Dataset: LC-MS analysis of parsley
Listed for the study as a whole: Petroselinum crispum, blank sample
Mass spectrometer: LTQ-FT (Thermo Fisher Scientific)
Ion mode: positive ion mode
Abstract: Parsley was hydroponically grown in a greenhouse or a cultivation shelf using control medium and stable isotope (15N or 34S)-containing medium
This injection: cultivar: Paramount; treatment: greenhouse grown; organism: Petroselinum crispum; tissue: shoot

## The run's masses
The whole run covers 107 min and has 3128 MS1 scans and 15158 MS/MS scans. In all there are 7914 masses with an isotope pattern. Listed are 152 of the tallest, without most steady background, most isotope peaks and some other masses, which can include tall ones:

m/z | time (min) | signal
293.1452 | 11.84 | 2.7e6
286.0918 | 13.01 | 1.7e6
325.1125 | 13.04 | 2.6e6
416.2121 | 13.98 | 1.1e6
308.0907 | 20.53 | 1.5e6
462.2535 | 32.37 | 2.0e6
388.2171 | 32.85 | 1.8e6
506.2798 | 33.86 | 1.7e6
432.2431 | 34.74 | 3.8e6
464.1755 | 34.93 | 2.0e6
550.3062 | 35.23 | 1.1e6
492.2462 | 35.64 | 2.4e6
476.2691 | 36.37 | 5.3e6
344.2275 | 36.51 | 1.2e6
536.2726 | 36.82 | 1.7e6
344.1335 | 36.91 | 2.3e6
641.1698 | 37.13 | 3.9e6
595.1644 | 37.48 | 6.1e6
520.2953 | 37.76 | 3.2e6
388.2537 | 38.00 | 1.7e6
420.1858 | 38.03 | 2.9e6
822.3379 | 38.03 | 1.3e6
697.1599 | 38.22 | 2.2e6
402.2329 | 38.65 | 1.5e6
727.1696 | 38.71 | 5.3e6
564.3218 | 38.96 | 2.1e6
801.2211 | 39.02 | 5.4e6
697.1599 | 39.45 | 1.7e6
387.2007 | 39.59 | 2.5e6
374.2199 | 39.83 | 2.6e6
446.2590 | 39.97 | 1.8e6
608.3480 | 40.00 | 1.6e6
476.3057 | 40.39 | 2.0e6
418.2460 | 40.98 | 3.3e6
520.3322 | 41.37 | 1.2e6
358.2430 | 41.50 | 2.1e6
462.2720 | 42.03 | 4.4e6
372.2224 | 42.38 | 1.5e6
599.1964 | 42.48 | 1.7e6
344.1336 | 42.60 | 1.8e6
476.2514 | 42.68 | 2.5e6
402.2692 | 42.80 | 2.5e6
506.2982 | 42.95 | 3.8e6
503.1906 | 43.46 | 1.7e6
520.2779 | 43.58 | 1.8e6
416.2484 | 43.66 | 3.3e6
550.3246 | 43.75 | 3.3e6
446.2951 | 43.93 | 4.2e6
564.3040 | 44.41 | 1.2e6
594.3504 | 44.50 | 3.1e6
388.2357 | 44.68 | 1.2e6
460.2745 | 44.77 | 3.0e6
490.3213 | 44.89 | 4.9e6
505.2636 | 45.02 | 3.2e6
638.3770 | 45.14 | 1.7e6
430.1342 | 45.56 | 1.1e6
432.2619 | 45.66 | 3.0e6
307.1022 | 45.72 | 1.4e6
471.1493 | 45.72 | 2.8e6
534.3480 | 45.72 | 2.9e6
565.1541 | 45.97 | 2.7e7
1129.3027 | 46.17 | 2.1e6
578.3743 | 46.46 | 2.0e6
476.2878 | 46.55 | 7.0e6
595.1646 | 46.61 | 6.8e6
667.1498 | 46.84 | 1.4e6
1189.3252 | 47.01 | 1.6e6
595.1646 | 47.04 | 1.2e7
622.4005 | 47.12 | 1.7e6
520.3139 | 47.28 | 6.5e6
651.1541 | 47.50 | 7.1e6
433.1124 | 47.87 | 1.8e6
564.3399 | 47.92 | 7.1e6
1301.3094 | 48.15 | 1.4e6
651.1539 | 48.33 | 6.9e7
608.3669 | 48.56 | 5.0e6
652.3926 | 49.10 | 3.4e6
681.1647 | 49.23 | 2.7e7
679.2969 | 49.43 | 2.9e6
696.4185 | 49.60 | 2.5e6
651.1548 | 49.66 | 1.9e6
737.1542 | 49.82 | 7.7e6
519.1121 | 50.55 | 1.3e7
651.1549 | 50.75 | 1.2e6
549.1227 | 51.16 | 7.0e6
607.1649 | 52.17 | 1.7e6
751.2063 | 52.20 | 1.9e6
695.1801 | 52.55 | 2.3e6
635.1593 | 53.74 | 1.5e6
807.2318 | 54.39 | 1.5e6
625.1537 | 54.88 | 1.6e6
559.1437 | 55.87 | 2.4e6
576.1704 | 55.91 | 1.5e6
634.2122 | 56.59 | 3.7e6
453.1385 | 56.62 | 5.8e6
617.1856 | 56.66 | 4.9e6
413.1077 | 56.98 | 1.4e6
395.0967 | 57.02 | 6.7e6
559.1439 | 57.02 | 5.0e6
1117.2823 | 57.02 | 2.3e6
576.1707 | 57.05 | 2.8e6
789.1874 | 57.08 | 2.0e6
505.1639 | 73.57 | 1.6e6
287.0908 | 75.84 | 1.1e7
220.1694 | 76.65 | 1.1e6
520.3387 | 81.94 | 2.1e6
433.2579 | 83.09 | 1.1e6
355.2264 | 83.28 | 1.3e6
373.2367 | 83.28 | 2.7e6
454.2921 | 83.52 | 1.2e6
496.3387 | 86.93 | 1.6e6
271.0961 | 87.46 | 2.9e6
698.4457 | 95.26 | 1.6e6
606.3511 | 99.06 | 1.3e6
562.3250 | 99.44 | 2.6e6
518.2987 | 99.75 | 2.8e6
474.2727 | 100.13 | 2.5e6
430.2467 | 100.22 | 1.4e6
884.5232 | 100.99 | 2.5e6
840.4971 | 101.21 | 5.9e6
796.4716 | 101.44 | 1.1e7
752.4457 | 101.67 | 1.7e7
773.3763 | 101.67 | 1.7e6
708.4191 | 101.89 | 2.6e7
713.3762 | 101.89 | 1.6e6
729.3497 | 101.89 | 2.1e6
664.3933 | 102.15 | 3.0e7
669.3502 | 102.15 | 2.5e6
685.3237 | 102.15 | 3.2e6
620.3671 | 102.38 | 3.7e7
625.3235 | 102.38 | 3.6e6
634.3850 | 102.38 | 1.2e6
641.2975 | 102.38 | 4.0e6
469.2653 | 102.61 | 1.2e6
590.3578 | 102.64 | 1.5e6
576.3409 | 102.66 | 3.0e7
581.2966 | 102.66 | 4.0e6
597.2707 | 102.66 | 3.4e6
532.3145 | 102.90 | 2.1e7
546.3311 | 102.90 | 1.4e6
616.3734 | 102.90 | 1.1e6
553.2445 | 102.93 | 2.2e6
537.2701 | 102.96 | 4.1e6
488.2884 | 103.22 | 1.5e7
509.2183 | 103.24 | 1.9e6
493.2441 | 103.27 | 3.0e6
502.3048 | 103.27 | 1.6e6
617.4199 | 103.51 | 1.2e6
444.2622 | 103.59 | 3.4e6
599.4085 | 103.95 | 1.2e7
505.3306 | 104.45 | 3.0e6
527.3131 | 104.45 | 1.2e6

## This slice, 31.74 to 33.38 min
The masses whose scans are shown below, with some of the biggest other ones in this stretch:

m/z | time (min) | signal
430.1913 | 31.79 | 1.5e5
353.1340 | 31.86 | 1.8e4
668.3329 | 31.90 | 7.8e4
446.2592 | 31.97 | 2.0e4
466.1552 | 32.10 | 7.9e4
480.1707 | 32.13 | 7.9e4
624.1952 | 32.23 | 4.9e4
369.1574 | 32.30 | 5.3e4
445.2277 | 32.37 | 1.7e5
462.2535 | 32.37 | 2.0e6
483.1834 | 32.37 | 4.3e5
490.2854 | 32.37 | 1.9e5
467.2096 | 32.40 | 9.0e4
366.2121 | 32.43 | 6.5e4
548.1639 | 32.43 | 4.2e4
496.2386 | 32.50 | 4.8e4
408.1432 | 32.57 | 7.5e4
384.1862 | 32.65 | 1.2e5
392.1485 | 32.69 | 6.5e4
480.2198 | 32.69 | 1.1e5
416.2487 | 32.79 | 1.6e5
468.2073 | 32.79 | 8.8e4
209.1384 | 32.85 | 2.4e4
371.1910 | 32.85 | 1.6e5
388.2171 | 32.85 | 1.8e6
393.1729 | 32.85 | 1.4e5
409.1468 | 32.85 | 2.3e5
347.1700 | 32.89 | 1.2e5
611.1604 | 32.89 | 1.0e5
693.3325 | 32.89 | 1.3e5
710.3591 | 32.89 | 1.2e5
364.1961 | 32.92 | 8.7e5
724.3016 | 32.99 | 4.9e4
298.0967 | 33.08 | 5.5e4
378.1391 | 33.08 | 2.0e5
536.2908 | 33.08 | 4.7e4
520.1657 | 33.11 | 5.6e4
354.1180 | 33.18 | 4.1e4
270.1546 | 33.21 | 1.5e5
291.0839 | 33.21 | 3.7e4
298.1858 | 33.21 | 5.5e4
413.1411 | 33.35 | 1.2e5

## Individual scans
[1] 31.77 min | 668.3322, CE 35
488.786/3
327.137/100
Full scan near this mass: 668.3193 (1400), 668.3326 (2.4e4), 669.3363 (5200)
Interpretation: Formula candidates: C39H46N3O7+, score 0.10. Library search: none.

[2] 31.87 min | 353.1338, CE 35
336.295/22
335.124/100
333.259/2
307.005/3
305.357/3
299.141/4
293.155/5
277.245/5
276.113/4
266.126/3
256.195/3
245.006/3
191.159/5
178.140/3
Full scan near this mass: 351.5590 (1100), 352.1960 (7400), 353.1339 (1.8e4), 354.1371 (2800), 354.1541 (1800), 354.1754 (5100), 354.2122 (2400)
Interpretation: Mass differences fit H2O to 335.124. Formula candidates: C16H21N2O7+, score 0.58. If right, neutral C16H20N2O7, [M+H]+. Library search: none.

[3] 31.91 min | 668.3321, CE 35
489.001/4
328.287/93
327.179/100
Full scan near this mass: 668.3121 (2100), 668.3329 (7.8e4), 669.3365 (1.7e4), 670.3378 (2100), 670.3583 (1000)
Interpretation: Formula candidates: C39H46N3O7+, score 0.12. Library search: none.

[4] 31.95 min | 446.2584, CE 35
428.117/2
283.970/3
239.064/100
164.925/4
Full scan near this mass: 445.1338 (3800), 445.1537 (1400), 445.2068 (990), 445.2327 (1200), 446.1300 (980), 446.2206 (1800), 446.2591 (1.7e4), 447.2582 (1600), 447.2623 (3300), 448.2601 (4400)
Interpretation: Formula: undetermined. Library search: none.

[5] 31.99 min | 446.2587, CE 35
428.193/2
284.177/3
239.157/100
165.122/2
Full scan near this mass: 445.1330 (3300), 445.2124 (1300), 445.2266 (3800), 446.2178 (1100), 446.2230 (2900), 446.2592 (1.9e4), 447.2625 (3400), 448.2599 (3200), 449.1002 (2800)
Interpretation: Formula: undetermined. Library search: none.

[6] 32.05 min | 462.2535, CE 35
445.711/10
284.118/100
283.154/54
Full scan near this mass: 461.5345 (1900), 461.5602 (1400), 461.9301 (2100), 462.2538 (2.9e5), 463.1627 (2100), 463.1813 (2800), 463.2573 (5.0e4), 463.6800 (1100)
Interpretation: Formula candidates: C22H42NO5P2+, score 0.18. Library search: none.

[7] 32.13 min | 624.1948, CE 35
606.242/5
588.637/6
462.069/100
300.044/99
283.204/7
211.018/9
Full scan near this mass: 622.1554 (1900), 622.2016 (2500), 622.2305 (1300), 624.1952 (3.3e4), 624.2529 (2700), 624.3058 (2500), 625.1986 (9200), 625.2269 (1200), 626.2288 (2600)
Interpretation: Formula candidates: C32H31N3NaO9+, score 0.39. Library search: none.

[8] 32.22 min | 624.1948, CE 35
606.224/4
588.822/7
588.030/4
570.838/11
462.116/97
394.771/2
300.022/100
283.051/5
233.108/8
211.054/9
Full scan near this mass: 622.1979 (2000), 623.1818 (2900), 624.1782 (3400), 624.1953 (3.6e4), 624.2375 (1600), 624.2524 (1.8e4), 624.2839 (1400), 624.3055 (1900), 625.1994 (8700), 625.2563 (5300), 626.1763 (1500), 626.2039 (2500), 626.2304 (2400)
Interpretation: Formula candidates: C32H31N3NaO9+, score 0.40. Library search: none.

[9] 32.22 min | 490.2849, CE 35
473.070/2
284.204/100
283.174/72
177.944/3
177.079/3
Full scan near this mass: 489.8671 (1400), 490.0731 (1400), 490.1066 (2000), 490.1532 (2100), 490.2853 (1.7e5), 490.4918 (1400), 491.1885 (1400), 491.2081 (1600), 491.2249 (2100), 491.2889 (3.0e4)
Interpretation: Formula candidates: C24H46NO5P2+, score 0.13. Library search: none.

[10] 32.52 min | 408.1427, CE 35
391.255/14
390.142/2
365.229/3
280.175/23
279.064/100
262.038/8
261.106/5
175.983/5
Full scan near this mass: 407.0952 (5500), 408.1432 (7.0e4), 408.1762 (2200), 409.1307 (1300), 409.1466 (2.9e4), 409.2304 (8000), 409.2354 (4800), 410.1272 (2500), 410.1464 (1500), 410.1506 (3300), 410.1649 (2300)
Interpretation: Formula: undetermined. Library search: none.

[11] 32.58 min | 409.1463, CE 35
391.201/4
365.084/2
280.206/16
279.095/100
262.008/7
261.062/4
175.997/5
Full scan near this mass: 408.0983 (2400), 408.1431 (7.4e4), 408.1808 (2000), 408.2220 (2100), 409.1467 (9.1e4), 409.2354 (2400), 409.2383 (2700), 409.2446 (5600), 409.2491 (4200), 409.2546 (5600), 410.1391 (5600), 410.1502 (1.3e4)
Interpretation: Formula: undetermined. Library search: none.

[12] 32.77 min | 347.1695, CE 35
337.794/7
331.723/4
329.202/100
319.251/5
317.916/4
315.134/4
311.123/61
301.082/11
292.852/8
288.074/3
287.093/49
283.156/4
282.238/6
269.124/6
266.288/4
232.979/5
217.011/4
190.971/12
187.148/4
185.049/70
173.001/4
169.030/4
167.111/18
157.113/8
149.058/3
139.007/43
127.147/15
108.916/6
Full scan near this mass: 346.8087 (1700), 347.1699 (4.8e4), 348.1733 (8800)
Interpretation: Ion formula probably C16H27O8+. Some main peaks are unassigned, so the spectrum may be mixed.

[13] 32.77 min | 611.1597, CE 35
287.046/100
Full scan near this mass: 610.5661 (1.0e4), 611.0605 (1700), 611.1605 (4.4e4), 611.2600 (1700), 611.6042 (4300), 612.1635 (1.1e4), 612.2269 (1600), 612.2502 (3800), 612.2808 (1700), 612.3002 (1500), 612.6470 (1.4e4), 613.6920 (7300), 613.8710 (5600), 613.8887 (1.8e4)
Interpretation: Ion formula probably C27H31O16+. This scan alone may not settle the call. Some main peaks are unassigned, so the spectrum may be mixed.

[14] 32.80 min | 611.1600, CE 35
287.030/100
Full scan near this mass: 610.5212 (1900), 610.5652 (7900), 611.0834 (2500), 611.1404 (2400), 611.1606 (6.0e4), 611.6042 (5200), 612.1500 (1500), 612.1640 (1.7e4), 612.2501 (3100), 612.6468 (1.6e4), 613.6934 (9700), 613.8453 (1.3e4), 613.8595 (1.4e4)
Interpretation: Ion formula probably C27H31O16+. This scan alone may not settle the call. Some main peaks are unassigned, so the spectrum may be mixed.

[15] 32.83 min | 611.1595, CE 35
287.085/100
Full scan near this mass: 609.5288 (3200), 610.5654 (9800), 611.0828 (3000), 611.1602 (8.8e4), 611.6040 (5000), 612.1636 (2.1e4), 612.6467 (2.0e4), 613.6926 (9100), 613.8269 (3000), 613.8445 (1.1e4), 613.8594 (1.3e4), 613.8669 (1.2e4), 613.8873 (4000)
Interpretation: Ion formula probably C27H31O16+. Confidence 0.63.

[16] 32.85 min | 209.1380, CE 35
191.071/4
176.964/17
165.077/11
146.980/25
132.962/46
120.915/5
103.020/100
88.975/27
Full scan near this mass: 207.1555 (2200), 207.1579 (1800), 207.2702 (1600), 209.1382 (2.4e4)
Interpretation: Ion formula probably C9H21O5+. Some main peaks are unassigned, so the spectrum may be mixed.

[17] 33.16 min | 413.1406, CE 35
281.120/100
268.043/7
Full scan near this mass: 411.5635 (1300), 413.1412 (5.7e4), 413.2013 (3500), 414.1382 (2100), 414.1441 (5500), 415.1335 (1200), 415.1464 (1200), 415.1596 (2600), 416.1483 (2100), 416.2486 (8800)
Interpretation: Tentatively N6-Threonylcarbamoyladenosine, CC(O)C(NC(=O)Nc1ncnc2c1ncn2C1OC(CO)C(O)C1O)C(=O)O (C15H20N6O8, [M+H]+). This scan alone may not settle the call. Confidence 0.61.
Assigned peaks: 281.120: C7H17N6O6+
Chance of each structure for C15H20N6O8 [M+H]+: N6-Threonylcarbamoyladenosine, CC(O)C(NC(=O)Nc1ncnc2c1ncn2C1OC(CO)C(O)C1O)C(=O)O, p=61%; something else, p=39%

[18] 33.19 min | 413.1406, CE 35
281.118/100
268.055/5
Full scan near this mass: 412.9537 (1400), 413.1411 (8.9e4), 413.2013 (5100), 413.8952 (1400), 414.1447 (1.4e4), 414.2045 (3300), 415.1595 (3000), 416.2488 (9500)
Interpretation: Ion formula probably C15H21N6O8+. This scan alone may not settle the call.

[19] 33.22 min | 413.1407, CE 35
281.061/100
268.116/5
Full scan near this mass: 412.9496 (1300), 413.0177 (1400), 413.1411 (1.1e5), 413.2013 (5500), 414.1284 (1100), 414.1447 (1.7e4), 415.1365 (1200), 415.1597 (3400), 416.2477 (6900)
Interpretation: Tentatively N6-Threonylcarbamoyladenosine, CC(O)C(NC(=O)Nc1ncnc2c1ncn2C1OC(CO)C(O)C1O)C(=O)O (C15H20N6O8, [M+H]+). This scan alone may not settle the call. Confidence 0.61.
Assigned peaks: 281.061: C6H11N5O8+•
Chance of each structure for C15H20N6O8 [M+H]+: N6-Threonylcarbamoyladenosine, CC(O)C(NC(=O)Nc1ncnc2c1ncn2C1OC(CO)C(O)C1O)C(=O)O, p=61%; something else, p=39%

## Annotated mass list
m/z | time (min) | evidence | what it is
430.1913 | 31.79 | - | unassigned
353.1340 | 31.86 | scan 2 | unassigned
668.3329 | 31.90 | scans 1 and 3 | unassigned
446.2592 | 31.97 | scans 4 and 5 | unassigned
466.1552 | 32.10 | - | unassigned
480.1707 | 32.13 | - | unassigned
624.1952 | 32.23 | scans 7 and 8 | unassigned
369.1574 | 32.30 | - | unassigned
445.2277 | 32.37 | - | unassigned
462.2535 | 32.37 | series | likely a PEG-type polymer or detergent, one of a series 44.026 Da apart in neutral mass
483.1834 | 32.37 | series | likely a PEG-type polymer or detergent, one of a series 44.026 Da apart in neutral mass
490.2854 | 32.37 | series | likely a PEG-type polymer or detergent, one of a series 44.026 Da apart in neutral mass
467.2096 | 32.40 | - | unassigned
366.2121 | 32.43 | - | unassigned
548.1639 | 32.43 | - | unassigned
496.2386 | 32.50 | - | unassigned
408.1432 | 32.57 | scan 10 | unassigned
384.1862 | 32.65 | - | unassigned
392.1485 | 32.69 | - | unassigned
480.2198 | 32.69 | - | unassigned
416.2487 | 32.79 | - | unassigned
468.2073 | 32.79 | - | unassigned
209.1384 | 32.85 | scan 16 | tentatively C9H21O5+ (the spectrum may be mixed)
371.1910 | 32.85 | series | likely a PEG-type polymer or detergent, one of a series 44.026 Da apart in neutral mass
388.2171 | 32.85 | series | likely a PEG-type polymer or detergent, one of a series 44.026 Da apart in neutral mass
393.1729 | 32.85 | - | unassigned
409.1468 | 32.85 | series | likely a PEG-type polymer or detergent, one of a series 44.026 Da apart in neutral mass
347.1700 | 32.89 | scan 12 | tentatively C16H27O8+ (the spectrum may be mixed)
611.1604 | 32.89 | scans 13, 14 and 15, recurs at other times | tentatively C27H31O16+ (the spectrum may be mixed) (perhaps background, or a peak's tail)
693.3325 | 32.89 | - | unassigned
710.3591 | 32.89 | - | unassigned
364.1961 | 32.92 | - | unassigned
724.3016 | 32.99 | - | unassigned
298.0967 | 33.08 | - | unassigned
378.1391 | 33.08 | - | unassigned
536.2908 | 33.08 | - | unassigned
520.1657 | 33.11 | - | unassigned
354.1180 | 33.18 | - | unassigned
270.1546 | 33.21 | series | likely a PEG-type polymer or detergent, one of a series 44.026 Da apart in neutral mass
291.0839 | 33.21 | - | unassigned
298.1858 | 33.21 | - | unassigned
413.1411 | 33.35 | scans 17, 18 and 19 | tentatively N6-Threonylcarbamoyladenosine, C15H20N6O8 [M+H]+